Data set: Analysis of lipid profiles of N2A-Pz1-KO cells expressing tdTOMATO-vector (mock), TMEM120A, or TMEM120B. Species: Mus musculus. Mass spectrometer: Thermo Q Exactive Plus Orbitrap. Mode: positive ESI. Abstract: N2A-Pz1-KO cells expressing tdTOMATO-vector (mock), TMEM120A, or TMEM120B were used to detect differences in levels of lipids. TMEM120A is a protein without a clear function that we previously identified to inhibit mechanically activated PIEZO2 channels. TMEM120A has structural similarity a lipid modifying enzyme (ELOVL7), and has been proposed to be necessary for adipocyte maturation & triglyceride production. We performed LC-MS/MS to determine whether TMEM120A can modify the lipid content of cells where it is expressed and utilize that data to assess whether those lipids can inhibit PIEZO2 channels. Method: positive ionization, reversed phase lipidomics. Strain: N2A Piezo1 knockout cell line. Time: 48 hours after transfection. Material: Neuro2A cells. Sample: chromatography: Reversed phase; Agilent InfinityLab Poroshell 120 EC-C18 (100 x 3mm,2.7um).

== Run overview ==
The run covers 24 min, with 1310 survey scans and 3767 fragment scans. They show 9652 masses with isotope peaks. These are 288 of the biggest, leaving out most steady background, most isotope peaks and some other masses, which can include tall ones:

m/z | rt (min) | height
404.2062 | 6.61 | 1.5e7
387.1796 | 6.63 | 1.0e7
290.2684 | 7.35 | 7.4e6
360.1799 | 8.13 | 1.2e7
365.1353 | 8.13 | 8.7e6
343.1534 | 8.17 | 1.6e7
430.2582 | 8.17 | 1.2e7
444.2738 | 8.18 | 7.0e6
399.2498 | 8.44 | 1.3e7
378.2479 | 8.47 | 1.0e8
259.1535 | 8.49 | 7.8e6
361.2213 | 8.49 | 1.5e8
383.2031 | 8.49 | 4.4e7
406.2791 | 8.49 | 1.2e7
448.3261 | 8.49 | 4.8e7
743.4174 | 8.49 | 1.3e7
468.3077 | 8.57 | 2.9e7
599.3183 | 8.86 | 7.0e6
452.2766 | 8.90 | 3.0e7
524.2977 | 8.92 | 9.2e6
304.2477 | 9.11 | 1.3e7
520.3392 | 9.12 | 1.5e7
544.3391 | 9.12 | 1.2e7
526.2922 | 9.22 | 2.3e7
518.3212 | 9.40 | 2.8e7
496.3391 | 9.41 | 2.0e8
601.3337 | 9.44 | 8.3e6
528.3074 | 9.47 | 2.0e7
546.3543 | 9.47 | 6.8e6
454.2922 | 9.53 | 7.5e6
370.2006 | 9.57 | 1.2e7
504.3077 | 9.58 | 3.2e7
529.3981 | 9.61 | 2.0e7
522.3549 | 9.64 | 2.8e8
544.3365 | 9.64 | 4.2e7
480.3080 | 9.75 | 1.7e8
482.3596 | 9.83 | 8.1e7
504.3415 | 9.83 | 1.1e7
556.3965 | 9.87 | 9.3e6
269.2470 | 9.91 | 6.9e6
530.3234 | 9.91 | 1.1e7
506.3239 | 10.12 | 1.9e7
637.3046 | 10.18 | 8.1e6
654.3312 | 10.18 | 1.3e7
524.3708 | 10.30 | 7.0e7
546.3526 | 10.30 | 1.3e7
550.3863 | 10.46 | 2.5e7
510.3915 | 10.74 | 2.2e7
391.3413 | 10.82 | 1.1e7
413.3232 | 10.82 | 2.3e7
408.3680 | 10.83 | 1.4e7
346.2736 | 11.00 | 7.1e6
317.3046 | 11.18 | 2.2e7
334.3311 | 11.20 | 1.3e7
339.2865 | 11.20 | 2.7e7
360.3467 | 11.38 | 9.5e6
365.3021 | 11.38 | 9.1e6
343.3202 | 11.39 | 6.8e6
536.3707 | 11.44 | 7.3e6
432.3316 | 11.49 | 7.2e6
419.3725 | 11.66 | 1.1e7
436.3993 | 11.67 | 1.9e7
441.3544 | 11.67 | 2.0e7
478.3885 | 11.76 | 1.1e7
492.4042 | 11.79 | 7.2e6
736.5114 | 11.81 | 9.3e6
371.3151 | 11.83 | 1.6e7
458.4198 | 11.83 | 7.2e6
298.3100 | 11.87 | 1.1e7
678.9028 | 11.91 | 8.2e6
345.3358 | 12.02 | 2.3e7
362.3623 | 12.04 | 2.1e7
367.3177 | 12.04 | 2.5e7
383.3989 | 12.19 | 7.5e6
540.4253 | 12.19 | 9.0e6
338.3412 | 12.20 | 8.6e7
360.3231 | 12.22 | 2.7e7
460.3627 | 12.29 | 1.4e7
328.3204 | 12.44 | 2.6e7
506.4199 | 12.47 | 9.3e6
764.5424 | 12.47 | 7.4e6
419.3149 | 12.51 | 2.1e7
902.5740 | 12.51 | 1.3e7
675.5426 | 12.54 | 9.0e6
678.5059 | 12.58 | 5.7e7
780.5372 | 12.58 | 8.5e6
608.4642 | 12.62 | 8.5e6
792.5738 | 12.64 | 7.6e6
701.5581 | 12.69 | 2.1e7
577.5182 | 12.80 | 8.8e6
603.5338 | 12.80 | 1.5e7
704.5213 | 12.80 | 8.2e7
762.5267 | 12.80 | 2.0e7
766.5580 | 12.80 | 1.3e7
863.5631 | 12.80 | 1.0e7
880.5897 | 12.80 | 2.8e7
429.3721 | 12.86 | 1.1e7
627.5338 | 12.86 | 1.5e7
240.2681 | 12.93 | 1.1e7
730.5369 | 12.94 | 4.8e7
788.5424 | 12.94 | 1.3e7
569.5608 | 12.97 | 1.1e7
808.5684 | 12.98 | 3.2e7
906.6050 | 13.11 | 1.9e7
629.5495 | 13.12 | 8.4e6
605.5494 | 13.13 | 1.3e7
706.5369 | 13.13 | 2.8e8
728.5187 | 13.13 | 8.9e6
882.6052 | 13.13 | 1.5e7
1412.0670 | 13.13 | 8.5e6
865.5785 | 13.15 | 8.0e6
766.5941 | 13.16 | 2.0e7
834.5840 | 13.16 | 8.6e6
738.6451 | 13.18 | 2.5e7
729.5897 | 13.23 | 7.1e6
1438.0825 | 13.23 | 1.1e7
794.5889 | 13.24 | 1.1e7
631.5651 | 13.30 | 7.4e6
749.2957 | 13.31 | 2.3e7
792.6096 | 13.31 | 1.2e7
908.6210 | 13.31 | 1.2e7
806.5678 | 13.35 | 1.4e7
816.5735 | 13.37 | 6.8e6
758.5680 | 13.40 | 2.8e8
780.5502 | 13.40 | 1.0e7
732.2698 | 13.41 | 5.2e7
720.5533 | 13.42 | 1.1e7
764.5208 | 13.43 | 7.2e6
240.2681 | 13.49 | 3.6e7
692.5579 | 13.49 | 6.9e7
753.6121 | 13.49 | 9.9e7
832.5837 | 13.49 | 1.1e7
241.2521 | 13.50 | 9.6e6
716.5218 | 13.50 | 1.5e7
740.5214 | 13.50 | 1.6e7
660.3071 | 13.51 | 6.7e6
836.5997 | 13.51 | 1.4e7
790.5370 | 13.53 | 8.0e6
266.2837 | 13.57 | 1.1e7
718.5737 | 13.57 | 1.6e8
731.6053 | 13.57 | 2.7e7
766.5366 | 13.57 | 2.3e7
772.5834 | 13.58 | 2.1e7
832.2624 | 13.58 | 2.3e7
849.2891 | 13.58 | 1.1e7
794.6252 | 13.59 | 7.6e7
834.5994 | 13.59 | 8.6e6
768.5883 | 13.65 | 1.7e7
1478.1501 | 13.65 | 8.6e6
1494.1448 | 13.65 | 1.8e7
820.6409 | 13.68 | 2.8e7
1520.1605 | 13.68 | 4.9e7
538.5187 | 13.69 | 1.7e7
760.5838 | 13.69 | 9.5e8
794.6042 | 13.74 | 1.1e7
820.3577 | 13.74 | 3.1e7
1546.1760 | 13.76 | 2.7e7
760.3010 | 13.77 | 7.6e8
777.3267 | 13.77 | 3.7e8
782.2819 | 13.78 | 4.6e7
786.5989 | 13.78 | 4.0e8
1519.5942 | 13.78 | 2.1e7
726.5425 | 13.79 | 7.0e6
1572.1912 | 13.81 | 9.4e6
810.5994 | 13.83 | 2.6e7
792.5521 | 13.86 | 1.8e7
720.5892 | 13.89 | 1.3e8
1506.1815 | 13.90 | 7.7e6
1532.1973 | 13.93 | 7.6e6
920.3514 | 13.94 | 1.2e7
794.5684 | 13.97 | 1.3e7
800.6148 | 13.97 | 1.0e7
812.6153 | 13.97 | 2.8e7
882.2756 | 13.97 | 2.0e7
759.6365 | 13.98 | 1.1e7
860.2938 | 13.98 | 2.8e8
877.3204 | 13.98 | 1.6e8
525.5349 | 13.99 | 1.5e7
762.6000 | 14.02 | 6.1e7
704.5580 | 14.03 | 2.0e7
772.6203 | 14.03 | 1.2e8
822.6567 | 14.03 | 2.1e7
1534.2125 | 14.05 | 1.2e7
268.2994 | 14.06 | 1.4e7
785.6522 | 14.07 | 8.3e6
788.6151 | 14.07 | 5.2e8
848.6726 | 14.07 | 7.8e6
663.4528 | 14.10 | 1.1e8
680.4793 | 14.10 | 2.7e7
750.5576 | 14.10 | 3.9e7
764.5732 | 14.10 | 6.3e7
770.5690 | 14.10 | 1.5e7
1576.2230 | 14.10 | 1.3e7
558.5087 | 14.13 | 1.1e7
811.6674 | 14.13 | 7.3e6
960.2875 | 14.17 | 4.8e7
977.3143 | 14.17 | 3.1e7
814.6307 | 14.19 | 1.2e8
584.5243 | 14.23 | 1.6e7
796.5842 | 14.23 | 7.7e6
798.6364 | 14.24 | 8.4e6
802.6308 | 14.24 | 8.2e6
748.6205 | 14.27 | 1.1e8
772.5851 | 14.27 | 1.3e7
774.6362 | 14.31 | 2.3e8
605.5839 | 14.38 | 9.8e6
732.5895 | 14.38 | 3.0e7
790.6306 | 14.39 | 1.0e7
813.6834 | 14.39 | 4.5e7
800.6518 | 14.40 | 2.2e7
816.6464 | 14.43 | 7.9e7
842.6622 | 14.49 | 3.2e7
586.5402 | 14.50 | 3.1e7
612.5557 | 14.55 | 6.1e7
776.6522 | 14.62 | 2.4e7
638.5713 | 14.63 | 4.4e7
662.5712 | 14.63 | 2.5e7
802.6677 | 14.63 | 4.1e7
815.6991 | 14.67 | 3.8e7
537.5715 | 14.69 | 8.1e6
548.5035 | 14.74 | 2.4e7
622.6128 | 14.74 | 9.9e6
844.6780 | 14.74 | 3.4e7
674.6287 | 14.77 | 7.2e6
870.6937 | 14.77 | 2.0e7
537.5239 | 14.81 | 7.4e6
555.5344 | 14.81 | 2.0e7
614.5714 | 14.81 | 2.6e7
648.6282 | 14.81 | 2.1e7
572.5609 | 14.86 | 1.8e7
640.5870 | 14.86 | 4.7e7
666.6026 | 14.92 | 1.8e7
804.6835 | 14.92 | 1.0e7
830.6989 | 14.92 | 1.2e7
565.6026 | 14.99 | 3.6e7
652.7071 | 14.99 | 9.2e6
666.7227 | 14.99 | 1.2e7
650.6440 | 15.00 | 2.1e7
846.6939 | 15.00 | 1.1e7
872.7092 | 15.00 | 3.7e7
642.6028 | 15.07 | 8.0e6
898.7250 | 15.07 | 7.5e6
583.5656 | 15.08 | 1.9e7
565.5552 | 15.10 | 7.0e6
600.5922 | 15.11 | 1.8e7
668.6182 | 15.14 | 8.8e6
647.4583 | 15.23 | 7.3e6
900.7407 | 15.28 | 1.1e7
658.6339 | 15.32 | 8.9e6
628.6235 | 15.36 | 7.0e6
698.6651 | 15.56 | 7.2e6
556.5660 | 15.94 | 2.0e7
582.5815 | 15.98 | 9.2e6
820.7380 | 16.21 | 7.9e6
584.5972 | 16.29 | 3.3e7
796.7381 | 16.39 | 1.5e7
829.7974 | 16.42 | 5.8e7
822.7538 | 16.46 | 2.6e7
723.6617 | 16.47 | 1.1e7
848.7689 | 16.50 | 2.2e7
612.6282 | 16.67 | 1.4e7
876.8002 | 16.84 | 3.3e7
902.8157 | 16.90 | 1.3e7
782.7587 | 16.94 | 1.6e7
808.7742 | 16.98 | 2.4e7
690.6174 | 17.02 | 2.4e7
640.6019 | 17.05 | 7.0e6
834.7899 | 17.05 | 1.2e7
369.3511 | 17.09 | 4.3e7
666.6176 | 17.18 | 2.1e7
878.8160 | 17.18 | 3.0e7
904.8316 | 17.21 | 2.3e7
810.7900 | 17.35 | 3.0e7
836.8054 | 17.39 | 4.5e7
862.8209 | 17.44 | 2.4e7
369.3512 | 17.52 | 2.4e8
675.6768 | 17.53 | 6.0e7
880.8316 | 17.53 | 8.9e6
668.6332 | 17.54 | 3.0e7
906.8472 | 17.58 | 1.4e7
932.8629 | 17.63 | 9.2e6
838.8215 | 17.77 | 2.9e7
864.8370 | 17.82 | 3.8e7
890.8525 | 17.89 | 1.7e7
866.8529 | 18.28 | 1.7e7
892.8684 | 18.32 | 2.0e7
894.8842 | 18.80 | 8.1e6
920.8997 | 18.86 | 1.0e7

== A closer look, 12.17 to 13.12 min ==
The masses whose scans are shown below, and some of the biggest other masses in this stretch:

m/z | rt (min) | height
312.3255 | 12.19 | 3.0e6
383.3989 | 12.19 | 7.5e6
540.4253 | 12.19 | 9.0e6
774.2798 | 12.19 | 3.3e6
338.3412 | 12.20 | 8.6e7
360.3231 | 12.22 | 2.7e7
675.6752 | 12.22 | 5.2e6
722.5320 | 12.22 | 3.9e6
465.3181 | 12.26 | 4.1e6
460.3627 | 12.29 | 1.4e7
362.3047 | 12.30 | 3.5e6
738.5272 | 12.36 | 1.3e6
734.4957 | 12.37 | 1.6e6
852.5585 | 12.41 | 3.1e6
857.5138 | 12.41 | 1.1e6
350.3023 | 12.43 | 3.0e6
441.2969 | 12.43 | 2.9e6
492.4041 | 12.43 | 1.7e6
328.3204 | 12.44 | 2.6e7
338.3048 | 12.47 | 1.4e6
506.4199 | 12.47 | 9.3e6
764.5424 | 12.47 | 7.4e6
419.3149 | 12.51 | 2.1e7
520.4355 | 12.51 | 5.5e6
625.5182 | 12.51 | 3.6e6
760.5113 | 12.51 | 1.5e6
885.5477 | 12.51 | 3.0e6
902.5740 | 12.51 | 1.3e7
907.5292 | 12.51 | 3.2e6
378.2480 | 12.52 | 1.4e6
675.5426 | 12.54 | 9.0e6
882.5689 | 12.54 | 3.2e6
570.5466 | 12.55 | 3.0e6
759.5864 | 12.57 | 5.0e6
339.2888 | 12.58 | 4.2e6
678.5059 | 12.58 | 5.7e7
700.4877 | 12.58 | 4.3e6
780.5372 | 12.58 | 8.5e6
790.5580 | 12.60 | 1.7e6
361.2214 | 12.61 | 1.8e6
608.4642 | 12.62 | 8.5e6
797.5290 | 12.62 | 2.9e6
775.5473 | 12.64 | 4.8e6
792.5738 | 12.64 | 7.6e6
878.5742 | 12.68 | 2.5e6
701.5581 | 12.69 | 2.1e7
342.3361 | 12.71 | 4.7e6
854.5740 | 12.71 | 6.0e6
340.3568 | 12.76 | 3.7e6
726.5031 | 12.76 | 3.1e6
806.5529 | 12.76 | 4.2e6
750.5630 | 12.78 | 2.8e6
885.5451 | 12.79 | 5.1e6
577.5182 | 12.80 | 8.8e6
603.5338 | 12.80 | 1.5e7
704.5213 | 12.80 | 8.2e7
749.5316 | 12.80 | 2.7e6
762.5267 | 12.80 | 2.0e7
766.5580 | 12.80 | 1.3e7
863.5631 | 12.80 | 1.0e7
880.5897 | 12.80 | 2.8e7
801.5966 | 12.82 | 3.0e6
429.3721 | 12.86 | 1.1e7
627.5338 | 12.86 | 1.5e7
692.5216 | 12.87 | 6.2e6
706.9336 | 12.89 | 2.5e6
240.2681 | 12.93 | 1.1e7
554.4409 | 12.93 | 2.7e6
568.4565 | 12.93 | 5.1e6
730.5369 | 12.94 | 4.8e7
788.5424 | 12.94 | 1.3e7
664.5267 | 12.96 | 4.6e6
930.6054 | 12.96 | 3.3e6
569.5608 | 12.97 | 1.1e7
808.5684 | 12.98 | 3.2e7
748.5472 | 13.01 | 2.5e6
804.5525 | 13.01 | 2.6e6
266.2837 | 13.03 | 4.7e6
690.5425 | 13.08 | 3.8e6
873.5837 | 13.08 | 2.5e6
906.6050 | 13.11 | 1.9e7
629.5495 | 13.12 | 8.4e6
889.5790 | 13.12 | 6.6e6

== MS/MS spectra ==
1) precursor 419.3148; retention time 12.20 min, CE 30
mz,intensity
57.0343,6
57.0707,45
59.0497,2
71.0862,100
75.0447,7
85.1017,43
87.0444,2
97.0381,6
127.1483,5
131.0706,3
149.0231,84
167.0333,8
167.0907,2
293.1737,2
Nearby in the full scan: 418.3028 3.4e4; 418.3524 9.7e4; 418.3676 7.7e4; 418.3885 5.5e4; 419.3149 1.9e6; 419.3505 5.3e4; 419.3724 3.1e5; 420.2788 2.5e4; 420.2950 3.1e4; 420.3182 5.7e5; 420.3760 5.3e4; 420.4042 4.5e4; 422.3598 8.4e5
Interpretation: Ion C26H43O4+, likely [M+H]+ of C26H42O4; structure open. Likely class: Benzene and substituted derivatives.
Peak assignments:
149.0231 C8H5O3+
127.1483 C9H19+
85.1017 C6H13+
75.0447 C3H7O2+
71.0862 C5H11+
57.0707 C4H9+
57.0343 C3H5O+

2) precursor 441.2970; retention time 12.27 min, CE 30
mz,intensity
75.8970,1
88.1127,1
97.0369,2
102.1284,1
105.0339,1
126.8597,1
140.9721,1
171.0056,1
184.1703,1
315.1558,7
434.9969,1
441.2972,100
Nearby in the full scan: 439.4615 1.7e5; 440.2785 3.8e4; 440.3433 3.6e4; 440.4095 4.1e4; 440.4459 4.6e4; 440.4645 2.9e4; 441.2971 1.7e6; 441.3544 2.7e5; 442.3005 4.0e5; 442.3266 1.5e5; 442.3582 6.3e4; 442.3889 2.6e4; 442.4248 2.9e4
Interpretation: Comes out with scan 1, and the two masses fit one molecule, C26H42O4, as [M+H]+ there and [M+Na]+ here. The ion is then C26H42NaO4+.

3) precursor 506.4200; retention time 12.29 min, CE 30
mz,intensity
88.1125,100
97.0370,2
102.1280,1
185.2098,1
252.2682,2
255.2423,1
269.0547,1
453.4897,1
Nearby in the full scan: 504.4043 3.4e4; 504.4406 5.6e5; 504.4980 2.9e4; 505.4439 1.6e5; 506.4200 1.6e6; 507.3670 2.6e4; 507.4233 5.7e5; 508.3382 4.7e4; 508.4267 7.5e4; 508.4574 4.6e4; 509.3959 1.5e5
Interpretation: Candidate ion formulas, none certain: C31H56NO4+, score 0.85. By mass alone: 88.1125 C5H14N+.

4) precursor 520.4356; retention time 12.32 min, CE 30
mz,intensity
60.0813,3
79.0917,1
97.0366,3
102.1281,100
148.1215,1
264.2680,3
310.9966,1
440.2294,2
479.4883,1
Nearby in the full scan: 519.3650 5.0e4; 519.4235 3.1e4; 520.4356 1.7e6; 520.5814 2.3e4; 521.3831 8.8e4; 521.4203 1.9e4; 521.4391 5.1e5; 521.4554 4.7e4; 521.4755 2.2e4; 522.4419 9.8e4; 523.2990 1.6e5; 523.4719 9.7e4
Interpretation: Candidate ion formulas, none certain: C32H58NO4+, score 0.90. By mass alone: 102.1281 C6H16N+.

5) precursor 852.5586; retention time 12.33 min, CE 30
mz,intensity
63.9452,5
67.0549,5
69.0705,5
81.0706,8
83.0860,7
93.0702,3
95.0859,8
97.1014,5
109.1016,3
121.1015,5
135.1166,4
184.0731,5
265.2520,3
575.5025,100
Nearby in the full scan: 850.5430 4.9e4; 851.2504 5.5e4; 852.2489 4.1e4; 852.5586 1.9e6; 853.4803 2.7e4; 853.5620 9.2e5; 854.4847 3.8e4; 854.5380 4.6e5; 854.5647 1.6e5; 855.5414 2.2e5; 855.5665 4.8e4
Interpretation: PI 34:2, C43H79O13P, [M+NH4]+; phosphatidylinositol by its class-specific fragments.
Peak assignments:
135.1166 C10H15+
121.1015 C9H13+
97.1014 C7H13+
95.0859 C7H11+
83.0860 C6H11+
81.0706 C6H9+
69.0705 C5H9+
67.0549 C5H7+

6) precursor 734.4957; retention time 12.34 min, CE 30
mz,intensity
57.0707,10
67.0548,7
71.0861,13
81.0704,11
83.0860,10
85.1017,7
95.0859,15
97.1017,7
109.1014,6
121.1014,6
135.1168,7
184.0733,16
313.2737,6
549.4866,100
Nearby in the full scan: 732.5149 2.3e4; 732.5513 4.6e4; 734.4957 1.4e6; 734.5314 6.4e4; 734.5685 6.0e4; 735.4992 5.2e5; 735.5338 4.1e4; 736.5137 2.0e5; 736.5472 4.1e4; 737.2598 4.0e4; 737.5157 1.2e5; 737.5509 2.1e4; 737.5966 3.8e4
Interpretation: [M+H]+ of PS 32:1, C38H72NO10P (rule-based lipid annotation). Only the total of carbons and double bonds is known.
Peak assignments:
313.2737 C19H37O3+
135.1168 C10H15+
121.1014 C9H13+
109.1014 C8H13+
97.1017 C7H13+
95.0859 C7H11+
85.1017 C6H13+
83.0860 C6H11+
81.0704 C6H9+
71.0861 C5H11+
67.0548 C5H7+
57.0707 C4H9+

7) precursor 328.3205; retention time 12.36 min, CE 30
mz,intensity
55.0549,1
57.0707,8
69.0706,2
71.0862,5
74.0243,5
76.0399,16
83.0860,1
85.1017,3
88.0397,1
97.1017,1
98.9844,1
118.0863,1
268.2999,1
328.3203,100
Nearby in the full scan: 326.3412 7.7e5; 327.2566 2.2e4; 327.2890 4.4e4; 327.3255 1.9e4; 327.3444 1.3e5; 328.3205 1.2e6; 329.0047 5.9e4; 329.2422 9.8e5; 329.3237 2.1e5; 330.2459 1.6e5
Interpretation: Ion C20H42NO2+, likely [M+H]+ of C20H41NO2; structure open. Likely class: Carboxylic acids and derivatives.
Peak assignments:
328.3203 C20H42NO2+ (precursor)
118.0863 C5H12NO2+
97.1017 C7H13+
88.0397 C3H6NO2+
85.1017 C6H13+
83.0860 C6H11+
76.0399 C2H6NO2+
74.0243 C2H4NO2+
71.0862 C5H11+
69.0706 C5H9+
57.0707 C4H9+
55.0549 C4H7+

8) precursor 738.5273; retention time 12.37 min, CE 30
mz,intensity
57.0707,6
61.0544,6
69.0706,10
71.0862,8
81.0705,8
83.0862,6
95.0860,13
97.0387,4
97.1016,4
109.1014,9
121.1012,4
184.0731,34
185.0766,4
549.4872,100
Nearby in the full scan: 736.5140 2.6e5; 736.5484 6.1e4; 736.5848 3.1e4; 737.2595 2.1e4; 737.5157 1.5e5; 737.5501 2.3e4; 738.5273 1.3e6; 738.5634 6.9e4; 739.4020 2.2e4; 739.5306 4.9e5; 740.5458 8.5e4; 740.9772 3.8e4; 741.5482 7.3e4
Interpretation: Fragments are those of a phosphatidylglycerol (or its isomer BMP). Mass fits PG 32:1, C38H73O10P, as [M+NH4]+. Only the total of carbons and double bonds is known.
Peak assignments:
109.1014 C8H13+
97.1016 C7H13+
95.0860 C7H11+
83.0862 C6H11+
81.0705 C6H9+
71.0862 C5H11+
69.0706 C5H9+
57.0707 C4H9+

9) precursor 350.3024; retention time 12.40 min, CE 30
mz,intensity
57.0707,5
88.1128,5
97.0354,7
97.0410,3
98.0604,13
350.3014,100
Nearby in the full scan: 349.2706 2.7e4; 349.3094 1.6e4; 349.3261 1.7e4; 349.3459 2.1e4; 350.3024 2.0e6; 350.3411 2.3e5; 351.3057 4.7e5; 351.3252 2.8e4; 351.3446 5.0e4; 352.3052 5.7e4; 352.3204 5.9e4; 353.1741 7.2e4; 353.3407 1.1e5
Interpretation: Elutes with scan 7, and together they fit one molecule, C20H41NO2, as [M+H]+ there and [M+Na]+ here. So this ion is probably C20H41NNaO2+.
Peak assignments:
350.3014 C20H41NNaO2+ (precursor)
98.0604 C5H8NO+
88.1128 C5H14N+
57.0707 C4H9+

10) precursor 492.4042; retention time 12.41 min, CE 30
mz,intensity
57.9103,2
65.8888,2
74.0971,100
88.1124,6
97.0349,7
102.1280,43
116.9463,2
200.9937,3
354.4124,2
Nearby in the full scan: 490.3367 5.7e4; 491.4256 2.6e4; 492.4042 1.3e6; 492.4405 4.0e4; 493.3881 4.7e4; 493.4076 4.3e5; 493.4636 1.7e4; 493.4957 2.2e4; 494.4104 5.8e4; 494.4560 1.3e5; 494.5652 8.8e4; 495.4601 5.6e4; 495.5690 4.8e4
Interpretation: Tentative composition C30H54NO4+.

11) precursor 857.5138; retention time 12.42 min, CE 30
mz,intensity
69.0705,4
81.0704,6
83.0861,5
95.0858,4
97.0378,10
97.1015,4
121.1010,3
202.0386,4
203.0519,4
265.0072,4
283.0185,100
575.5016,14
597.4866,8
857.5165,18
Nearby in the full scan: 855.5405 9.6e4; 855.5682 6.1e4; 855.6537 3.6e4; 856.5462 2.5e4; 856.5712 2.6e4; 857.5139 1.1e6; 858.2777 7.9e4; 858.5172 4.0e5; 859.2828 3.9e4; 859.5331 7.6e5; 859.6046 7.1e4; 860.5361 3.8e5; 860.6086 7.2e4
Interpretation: Appears at about the same time as scan 5, and the two masses fit one molecule, C43H79O13P, as [M+NH4]+ there and [M+Na]+ here. The ion is then C43H79NaO13P+.

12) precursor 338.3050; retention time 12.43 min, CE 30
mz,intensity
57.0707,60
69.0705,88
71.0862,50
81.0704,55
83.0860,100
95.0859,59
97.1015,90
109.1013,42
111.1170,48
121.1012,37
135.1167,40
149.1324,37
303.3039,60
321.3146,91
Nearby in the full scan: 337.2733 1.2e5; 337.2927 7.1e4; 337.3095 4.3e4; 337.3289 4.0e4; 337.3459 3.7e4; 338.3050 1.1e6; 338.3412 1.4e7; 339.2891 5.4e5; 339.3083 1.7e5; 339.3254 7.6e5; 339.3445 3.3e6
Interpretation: Tentative composition C21H40NO2+. The spectrum may be mixed.
Peak assignments:
149.1324 C11H17+
135.1167 C10H15+
121.1012 C9H13+
111.1170 C8H15+
109.1013 C8H13+
97.1015 C7H13+
95.0859 C7H11+
83.0860 C6H11+
81.0704 C6H9+
71.0862 C5H11+
69.0705 C5H9+
57.0707 C4H9+

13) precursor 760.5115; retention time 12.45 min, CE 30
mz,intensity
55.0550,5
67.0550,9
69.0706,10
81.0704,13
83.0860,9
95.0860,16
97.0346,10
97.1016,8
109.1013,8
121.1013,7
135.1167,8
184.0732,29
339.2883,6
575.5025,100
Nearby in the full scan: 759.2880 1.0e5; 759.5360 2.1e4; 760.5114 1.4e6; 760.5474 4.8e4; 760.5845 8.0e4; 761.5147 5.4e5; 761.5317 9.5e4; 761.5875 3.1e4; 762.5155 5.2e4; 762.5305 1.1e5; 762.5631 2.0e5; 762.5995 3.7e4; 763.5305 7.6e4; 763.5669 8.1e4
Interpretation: Fragments are those of a phosphatidylserine. Mass fits PS 34:2, C40H74NO10P, as [M+H]+. Only the total of carbons and double bonds is known.
Peak assignments:
135.1167 C10H15+
121.1013 C9H13+
109.1013 C8H13+
97.1016 C7H13+
95.0860 C7H11+
83.0860 C6H11+
81.0704 C6H9+
69.0706 C5H9+
67.0550 C5H7+
55.0550 C4H7+

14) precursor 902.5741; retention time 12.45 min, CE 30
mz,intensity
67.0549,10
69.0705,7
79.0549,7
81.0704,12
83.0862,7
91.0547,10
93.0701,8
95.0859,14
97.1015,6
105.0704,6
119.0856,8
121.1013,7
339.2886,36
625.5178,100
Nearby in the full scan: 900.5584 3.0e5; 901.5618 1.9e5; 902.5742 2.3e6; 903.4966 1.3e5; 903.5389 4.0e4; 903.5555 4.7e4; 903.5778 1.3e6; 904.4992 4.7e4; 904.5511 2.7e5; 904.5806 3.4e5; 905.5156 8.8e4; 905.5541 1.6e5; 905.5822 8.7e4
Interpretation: PI 38:5, C47H81O13P, [M+NH4]+; phosphatidylinositol by its class-specific fragments.
Peak assignments:
625.5178 C34H74O7P+
121.1013 C9H13+
119.0856 C9H11+
105.0704 C8H9+
97.1015 C7H13+
95.0859 C7H11+
93.0701 C7H9+
91.0547 C7H7+
83.0862 C6H11+
81.0704 C6H9+
79.0549 C6H7+
69.0705 C5H9+
67.0549 C5H7+

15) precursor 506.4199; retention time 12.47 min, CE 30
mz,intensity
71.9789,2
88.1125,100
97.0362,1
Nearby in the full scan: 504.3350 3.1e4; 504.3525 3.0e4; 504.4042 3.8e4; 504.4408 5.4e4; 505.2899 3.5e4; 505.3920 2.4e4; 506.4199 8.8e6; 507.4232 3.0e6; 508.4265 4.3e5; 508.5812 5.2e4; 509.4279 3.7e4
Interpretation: Tentative composition C31H56NO4+.
Peak assignments:
88.1125 C5H14N+

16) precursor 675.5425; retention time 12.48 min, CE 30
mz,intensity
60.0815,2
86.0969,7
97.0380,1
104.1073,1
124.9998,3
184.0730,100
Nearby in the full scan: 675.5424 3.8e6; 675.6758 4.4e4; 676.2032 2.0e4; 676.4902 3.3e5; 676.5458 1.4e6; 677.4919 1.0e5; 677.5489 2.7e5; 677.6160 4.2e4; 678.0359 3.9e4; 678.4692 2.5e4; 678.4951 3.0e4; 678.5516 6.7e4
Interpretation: Fragments are those of a sphingomyelin. Mass fits SM 32:1;O2, C37H75N2O6P, as [M+H]+.
Peak assignments:
184.0730 C5H15NO4P+
86.0969 C5H12N+

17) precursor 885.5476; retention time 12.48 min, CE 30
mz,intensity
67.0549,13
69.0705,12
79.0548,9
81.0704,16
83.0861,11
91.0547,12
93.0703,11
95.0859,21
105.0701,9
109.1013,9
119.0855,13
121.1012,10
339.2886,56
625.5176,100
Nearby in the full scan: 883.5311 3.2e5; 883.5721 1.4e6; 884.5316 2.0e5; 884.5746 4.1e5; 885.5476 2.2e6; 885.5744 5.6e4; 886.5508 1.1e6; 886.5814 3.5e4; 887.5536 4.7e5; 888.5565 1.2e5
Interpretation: Comes out with scan 14, and together they fit one molecule, C47H81O13P, as [M+NH4]+ there and [M+H]+ here. So this ion is probably C47H82O13P+.
Peak assignments:
625.5176 C34H74O7P+
121.1012 C9H13+
119.0855 C9H11+
109.1013 C8H13+
105.0701 C8H9+
95.0859 C7H11+
93.0703 C7H9+
91.0547 C7H7+
83.0861 C6H11+
81.0704 C6H9+
79.0548 C6H7+
69.0705 C5H9+
67.0549 C5H7+

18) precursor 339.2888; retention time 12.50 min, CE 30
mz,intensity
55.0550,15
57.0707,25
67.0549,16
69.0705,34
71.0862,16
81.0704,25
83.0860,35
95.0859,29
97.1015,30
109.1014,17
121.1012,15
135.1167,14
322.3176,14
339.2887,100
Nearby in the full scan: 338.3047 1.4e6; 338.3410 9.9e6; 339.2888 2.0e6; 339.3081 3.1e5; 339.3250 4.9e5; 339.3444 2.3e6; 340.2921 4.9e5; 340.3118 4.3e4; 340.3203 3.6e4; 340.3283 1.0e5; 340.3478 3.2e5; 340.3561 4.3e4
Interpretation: The ion is C21H39O3+. Likely class: Glycerolipids.
Peak assignments:
339.2887 C21H39O3+ (precursor)
135.1167 C10H15+
121.1012 C9H13+
109.1014 C8H13+
97.1015 C7H13+
95.0859 C7H11+
83.0860 C6H11+
81.0704 C6H9+
71.0862 C5H11+
69.0705 C5H9+
67.0549 C5H7+
57.0707 C4H9+
55.0550 C4H7+

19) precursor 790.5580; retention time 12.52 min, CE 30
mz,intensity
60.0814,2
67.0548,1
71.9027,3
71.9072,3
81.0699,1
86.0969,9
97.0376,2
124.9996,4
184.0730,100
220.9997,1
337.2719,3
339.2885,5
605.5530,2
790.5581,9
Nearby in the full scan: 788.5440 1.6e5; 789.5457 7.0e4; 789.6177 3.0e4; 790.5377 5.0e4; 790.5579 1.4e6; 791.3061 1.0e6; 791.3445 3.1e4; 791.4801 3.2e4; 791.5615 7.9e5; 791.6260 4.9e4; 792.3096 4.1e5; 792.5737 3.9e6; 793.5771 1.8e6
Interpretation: Tentatively the lipid PC 34:2;O2 (C42H80NO10P, [M+H]+).
Peak assignments:
790.5581 C42H81NO10P+ (precursor)
184.0730 C5H15NO4P+
86.0969 C5H12N+

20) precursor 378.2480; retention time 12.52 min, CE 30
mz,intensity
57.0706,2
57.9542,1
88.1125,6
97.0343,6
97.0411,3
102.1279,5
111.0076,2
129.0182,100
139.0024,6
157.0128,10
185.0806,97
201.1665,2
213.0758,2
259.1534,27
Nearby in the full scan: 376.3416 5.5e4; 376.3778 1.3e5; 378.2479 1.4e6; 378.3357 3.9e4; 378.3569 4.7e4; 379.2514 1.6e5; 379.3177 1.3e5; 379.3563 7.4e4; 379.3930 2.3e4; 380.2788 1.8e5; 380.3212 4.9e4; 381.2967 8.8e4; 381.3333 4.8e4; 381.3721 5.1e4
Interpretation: The ion is C18H36NO7+. Likely class: Carboxylic acids and derivatives.
Peak assignments:
185.0806 C9H13O4+
157.0128 C6H5O5+
129.0182 C5H5O4+

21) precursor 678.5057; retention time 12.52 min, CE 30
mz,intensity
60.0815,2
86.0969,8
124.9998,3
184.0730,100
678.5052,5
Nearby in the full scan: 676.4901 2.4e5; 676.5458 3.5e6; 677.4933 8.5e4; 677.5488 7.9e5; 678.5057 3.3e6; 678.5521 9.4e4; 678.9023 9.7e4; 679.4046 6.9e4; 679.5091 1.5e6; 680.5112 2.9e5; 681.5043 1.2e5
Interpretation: Ion C36H73NO8P+, likely [M+H]+ of C36H72NO8P; structure open. Likely class: Glycerophospholipids.
Peak assignments:
678.5052 C36H73NO8P+ (precursor)
184.0730 C5H15NO4P+
86.0969 C5H12N+

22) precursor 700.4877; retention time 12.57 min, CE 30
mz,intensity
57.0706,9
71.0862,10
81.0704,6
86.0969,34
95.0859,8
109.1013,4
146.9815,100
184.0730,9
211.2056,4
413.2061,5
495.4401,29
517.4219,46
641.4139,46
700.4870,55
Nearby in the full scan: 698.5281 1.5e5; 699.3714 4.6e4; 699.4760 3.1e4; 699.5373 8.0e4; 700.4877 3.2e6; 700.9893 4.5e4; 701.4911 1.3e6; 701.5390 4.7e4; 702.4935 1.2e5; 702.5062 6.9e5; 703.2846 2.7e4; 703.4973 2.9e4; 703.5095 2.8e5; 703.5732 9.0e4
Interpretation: Elutes with scan 21, and together they fit one molecule, C36H72NO8P, as [M+H]+ there and [M+Na]+ here. [M+Na]+ of PC 28:0, C36H72NO8P.
Peak assignments:
700.4870 C36H72NNaO8P+ (precursor)
495.4401 C29H60NaO4+
146.9815 C2H5NaO4P+
109.1013 C8H13+
95.0859 C7H11+
86.0969 C5H12N+
81.0704 C6H9+
71.0862 C5H11+
57.0706 C4H9+

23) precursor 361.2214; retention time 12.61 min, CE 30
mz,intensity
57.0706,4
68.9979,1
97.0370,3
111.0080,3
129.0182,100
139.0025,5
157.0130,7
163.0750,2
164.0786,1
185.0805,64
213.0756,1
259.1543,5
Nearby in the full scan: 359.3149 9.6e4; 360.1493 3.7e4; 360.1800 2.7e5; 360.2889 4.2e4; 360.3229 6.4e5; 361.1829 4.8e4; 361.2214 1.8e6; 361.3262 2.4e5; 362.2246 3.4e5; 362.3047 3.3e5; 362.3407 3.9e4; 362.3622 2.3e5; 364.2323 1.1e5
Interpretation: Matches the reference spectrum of Tributyl citrate. Formula C18H32O7, ion [M+H]+, structure C(=O)(CC(O)(CC(=O)OCCCC)C(=O)OCCCC)OCCCC. (Organic acids and derivatives > Carboxylic acids and derivatives).
Peak assignments:
185.0805 C9H13O4+
157.0130 C6H5O5+
129.0182 C5H5O4+
111.0080 C5H3O3+
68.9979 C3HO2+
57.0706 C4H9+

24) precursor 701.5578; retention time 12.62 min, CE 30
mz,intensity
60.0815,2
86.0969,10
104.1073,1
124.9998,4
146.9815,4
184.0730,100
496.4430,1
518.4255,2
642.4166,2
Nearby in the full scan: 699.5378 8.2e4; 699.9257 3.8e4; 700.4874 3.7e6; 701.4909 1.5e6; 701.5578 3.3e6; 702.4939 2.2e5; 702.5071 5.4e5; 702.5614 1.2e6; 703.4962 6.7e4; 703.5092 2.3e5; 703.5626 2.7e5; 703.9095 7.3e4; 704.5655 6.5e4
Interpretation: [M+H]+ of SM 34:2;O2, C39H77N2O6P.
Peak assignments:
184.0730 C5H15NO4P+
86.0969 C5H12N+

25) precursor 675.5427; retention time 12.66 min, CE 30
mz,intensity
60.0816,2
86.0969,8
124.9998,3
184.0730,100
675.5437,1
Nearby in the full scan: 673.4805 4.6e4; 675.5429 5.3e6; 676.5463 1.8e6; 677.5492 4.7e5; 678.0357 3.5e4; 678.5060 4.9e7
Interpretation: The ion is C37H76N2O6P+.
Peak assignments:
675.5437 C37H76N2O6P+ (precursor)
184.0730 C5H15NO4P+
86.0969 C5H12N+

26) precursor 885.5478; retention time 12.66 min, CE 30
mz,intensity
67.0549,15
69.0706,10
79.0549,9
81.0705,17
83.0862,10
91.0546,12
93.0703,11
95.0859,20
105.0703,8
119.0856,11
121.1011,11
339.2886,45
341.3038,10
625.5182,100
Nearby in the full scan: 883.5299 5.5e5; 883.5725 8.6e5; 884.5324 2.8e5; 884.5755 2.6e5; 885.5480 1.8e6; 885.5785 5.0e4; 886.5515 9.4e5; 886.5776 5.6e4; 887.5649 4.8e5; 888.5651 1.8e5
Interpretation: This mass peaks at the same time as that of scan 14, and the two masses fit one molecule, C47H81O13P, as [M+NH4]+ there and [M+H]+ here. So this ion is probably C47H82O13P+.
Peak assignments:
625.5182 C34H74O7P+
121.1011 C9H13+
119.0856 C9H11+
105.0703 C8H9+
95.0859 C7H11+
93.0703 C7H9+
91.0546 C7H7+
83.0862 C6H11+
81.0705 C6H9+
79.0549 C6H7+
69.0706 C5H9+
67.0549 C5H7+

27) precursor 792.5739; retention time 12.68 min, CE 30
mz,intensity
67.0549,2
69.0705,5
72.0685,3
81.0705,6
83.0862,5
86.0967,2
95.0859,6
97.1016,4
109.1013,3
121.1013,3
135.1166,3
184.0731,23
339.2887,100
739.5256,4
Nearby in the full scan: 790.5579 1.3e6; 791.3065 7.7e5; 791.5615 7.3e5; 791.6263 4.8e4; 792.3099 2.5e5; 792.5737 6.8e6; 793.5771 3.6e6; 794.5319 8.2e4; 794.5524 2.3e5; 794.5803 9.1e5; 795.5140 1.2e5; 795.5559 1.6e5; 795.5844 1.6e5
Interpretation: The ion is C42H83NO10P+.

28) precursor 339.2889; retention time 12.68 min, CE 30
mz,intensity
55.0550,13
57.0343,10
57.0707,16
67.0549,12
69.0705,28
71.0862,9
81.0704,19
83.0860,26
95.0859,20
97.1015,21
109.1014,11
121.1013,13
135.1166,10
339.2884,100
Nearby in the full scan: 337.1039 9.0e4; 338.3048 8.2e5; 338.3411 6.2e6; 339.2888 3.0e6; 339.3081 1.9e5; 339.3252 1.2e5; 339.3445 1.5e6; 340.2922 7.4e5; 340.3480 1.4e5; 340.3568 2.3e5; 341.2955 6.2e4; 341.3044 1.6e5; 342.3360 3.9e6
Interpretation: The ion is C21H39O3+. Likely class: Glycerolipids. Possibly formed in the source.
Peak assignments:
339.2884 C21H39O3+ (precursor)
135.1166 C10H15+
121.1013 C9H13+
109.1014 C8H13+
97.1015 C7H13+
95.0859 C7H11+
83.0860 C6H11+
81.0704 C6H9+
71.0862 C5H11+
69.0705 C5H9+
67.0549 C5H7+
57.0707 C4H9+
57.0343 C3H5O+
55.0550 C4H7+

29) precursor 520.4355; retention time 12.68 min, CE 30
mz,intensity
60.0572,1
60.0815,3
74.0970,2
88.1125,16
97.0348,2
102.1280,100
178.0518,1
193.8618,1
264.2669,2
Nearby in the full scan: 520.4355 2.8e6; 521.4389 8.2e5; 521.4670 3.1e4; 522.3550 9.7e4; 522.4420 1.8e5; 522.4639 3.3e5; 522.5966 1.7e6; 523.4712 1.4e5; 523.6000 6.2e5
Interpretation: The ion is best explained as C32H58NO4+.

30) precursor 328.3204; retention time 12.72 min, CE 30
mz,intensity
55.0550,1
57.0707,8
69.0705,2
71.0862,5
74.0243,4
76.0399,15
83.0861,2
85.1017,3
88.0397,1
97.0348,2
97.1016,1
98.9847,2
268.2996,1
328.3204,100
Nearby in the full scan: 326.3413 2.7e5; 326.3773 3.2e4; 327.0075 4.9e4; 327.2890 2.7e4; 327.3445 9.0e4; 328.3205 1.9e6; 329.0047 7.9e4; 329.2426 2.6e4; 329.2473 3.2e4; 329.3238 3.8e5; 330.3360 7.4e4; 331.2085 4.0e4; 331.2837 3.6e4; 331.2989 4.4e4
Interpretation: Ion C20H42NO2+, likely [M+H]+ of C20H41NO2; structure open. Likely class: Carboxylic acids and derivatives.
Peak assignments:
328.3204 C20H42NO2+ (precursor)
97.1016 C7H13+
88.0397 C3H6NO2+
85.1017 C6H13+
83.0861 C6H11+
76.0399 C2H6NO2+
74.0243 C2H4NO2+
71.0862 C5H11+
69.0705 C5H9+
57.0707 C4H9+
55.0550 C4H7+

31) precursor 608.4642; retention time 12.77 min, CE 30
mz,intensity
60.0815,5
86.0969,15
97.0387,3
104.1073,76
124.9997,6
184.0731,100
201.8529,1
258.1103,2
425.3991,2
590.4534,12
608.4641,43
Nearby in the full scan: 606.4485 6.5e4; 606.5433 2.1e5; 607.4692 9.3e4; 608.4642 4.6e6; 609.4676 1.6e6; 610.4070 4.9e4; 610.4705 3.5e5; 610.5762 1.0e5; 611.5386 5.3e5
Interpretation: lysophosphatidylcholine; LPC 24:0; C32H66NO7P; [M+H]+.
Peak assignments:
608.4641 C32H67NO7P+ (precursor)
184.0731 C5H15NO4P+
124.9997 C2H6O4P+
104.1073 C5H14NO+
86.0969 C5H12N+
60.0815 C3H10N+

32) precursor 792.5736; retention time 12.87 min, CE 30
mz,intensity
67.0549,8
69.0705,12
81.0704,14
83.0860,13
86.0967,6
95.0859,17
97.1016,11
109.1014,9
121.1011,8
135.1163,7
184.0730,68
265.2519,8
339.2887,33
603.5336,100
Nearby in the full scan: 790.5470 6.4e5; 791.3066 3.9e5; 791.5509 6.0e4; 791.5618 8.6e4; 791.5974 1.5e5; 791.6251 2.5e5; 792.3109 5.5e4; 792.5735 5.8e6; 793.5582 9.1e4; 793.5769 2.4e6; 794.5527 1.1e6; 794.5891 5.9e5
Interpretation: [M+NH4]+ of PG 36:2, C42H79O10P (rule-based lipid annotation). Only the total of carbons and double bonds is known.
Peak assignments:
135.1163 C10H15+
121.1011 C9H13+
109.1014 C8H13+
97.1016 C7H13+
95.0859 C7H11+
83.0860 C6H11+
81.0704 C6H9+
69.0705 C5H9+
67.0549 C5H7+

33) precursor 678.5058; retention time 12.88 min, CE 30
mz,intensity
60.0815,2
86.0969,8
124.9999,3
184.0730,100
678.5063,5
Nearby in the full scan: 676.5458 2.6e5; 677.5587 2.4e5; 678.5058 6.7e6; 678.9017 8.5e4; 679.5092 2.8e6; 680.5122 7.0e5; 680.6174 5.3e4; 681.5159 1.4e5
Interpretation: This mass peaks at the same time as that of scan 22, and together they fit one molecule, C36H72NO8P, as [M+Na]+ there and [M+H]+ here. That would make the ion C36H73NO8P+.
Peak assignments:
678.5063 C36H73NO8P+ (precursor)
184.0730 C5H15NO4P+
86.0969 C5H12N+

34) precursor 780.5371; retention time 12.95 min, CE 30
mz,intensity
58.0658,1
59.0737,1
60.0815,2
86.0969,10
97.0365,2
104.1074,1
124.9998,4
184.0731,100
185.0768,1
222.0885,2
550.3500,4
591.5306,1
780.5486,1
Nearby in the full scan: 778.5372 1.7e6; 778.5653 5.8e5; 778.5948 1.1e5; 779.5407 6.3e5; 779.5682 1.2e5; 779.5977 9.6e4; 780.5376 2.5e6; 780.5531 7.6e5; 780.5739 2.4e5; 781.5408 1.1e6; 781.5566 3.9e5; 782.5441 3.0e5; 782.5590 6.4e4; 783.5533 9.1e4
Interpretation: Tentative composition C40H79NO11P+. Another ion of the same compound would help confirm this.
Peak assignments:
780.5486 C40H79NO11P+ (precursor)
184.0731 C5H15NO4P+
124.9998 C2H6O4P+
86.0969 C5H12N+

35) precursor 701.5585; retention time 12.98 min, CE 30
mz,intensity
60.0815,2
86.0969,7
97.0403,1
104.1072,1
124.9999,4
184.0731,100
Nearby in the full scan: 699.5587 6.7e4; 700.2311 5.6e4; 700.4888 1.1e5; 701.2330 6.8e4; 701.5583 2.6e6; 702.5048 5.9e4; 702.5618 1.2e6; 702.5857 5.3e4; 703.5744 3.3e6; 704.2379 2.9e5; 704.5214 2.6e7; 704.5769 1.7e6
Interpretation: SM 34:2;O2, C39H77N2O6P, [M+H]+; sphingomyelin by its class-specific fragments.
Peak assignments:
184.0731 C5H15NO4P+
86.0969 C5H12N+

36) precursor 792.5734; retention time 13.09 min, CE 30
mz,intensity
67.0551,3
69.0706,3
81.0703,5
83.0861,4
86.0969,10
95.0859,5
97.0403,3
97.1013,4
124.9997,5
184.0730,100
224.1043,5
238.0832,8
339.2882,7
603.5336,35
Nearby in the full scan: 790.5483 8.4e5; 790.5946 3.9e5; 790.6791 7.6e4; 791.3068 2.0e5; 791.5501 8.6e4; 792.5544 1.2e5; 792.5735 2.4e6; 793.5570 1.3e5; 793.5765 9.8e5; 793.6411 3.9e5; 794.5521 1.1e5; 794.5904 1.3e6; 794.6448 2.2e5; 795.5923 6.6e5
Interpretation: phosphatidylglycerol (or its isomer BMP); PG 36:2; C42H79O10P; [M+NH4]+.
Peak assignments:
224.1043 C8H19NO4P+
97.1013 C7H13+
95.0859 C7H11+
81.0703 C6H9+

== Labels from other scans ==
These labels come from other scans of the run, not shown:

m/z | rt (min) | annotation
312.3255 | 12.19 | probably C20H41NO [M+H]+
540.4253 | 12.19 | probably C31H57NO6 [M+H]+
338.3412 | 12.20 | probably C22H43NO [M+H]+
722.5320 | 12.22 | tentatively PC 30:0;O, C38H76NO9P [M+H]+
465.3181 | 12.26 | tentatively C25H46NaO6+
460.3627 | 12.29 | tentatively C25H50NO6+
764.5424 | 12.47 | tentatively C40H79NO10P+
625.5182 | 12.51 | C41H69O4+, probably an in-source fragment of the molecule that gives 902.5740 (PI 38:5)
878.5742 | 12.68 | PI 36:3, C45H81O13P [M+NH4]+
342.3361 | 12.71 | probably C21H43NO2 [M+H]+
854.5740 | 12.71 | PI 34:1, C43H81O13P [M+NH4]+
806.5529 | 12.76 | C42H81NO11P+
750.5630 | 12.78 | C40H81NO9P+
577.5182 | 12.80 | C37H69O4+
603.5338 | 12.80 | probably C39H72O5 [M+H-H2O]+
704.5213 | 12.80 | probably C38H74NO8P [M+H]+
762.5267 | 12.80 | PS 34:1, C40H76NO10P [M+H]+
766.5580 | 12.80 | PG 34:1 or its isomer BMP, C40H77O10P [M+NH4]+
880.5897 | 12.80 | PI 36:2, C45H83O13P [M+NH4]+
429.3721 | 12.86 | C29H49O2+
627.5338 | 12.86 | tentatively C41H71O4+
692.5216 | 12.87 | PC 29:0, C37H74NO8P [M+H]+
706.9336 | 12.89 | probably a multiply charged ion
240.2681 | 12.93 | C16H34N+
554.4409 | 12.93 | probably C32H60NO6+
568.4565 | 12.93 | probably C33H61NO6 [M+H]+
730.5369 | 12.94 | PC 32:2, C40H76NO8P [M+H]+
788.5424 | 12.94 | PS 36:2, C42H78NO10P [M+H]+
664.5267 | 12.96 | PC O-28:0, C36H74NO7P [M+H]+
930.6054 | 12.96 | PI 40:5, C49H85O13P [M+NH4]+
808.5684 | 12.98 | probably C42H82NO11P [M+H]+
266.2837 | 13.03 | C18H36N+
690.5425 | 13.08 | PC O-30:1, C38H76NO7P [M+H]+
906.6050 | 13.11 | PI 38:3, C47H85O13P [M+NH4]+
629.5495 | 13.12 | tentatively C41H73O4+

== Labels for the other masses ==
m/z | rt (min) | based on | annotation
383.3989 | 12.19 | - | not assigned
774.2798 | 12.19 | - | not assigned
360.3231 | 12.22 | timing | probably [M+Na]+ of the molecule that gives 338.3412 (C22H43NO)
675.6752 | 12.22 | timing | probably [2M+H]+ of the molecule that gives 338.3412 (C22H43NO)
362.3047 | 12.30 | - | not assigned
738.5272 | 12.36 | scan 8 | PG 32:1 or its isomer BMP, C38H73O10P [M+NH4]+
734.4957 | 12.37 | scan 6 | PS 32:1, C38H72NO10P [M+H]+
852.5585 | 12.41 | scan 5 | PI 34:2, C43H79O13P [M+NH4]+
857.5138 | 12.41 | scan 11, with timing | probably [M+Na]+ of the molecule that gives 852.5585 (PI 34:2)
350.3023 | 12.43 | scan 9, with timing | probably [M+Na]+ of the molecule that gives 328.3204 (C20H41NO2)
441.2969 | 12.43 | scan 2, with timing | probably [M+Na]+ of the molecule that gives 419.3149 (C26H42O4)
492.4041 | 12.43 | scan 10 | tentatively C30H54NO4+
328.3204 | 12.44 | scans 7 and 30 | probably C20H41NO2 [M+H]+
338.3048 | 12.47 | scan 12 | tentatively C21H40NO2+ (the spectrum may be mixed)
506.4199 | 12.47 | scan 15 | tentatively C31H56NO4+
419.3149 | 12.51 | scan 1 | probably C26H42O4 [M+H]+
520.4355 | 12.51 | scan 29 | C32H58NO4+
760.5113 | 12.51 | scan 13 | PS 34:2, C40H74NO10P [M+H]+
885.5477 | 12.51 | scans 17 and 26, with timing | probably [M+H]+ of the molecule that gives 902.5740 (PI 38:5)
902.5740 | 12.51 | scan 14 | PI 38:5, C47H81O13P [M+NH4]+
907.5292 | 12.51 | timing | probably [M+Na]+ of the molecule that gives 902.5740 (PI 38:5)
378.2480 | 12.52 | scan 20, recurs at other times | C18H36NO7+ (perhaps background, or a peak's tail)
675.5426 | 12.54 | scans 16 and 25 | SM 32:1;O2, C37H75N2O6P [M+H]+
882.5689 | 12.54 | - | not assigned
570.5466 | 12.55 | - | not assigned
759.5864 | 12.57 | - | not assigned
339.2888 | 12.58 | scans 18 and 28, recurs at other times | C21H39O3+ (perhaps background, or a peak's tail)
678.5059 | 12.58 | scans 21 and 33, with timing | probably [M+H]+ of the molecule that gives 700.4877 (PC 28:0)
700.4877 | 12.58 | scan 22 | PC 28:0, C36H72NO8P [M+Na]+
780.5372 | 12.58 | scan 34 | tentatively C40H79NO11P+
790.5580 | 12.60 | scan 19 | tentatively PC 34:2;O2, C42H80NO10P [M+H]+
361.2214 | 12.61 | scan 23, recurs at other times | putatively Tributyl citrate, C18H32O7 [M+H]+, usually a lab contaminant (perhaps background, or a peak's tail)
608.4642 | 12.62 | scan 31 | LPC 24:0, C32H66NO7P [M+H]+
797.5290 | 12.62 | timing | probably [M+Na]+ of the molecule that gives 792.5738 (PG 36:2 or its isomer BMP)
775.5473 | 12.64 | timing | probably [M+H]+ of the molecule that gives 792.5738 (PG 36:2 or its isomer BMP)
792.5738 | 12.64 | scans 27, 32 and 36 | PG 36:2 or its isomer BMP, C42H79O10P [M+NH4]+
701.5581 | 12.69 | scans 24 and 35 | SM 34:2;O2, C39H77N2O6P [M+H]+
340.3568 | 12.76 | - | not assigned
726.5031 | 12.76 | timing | probably [M+Na]+ of the molecule that gives 704.5213 (C38H74NO8P)
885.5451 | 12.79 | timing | probably [M+Na]+ of the molecule that gives 880.5897 (PI 36:2)
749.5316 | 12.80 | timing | probably [M+H]+ of the molecule that gives 766.5580 (PG 34:1 or its isomer BMP)
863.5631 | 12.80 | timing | probably [M+H]+ of the molecule that gives 880.5897 (PI 36:2)
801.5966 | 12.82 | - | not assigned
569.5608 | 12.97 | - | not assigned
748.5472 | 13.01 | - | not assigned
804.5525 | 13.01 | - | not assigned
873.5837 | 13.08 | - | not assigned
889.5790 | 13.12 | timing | probably [M+H]+ of the molecule that gives 906.6050 (PI 38:3)

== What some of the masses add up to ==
- At 12.20 min, 3 masses probably come from one molecule, C22H43NO: 338.3412 [M+H]+, 360.3231 [M+Na]+ and 675.6752 [2M+H]+.
- At 12.41 min, 2 masses probably come from one molecule, PI 34:2 (C43H79O13P): 852.5585 [M+NH4]+ and 857.5138 [M+Na]+.
- At 12.44 min, 2 masses probably come from one molecule, C20H41NO2: 328.3204 [M+H]+ and 350.3023 [M+Na]+.
- At 12.51 min, 4 masses probably come from one molecule, PI 38:5 (C47H81O13P): 902.5740 [M+NH4]+, 885.5477 [M+H]+, 907.5292 [M+Na]+ and 625.5182 fragment.
- At 12.51 min, 2 masses probably come from one molecule, C26H42O4: 419.3149 [M+H]+ and 441.2969 [M+Na]+.
- At 12.58 min, 2 masses probably come from one molecule, PC 28:0 (C36H72NO8P): 700.4877 [M+Na]+ and 678.5059 [M+H]+.
- At 12.64 min, 3 masses probably come from one molecule, PG 36:2 or its isomer BMP (C42H79O10P): 792.5738 [M+NH4]+, 775.5473 [M+H]+ and 797.5290 [M+Na]+.
- At 12.80 min, 3 masses probably come from one molecule, PI 36:2 (C45H83O13P): 880.5897 [M+NH4]+, 863.5631 [M+H]+ and 885.5451 [M+Na]+.
- At 12.80 min, 2 masses probably come from one molecule, PG 34:1 or its isomer BMP (C40H77O10P): 766.5580 [M+NH4]+ and 749.5316 [M+H]+.
- At 12.80 min, 2 masses probably come from one molecule, C38H74NO8P: 704.5213 [M+H]+ and 726.5031 [M+Na]+.
- At 13.11 min, 2 masses probably come from one molecule, PI 38:3 (C47H85O13P): 906.6050 [M+NH4]+ and 889.5790 [M+H]+.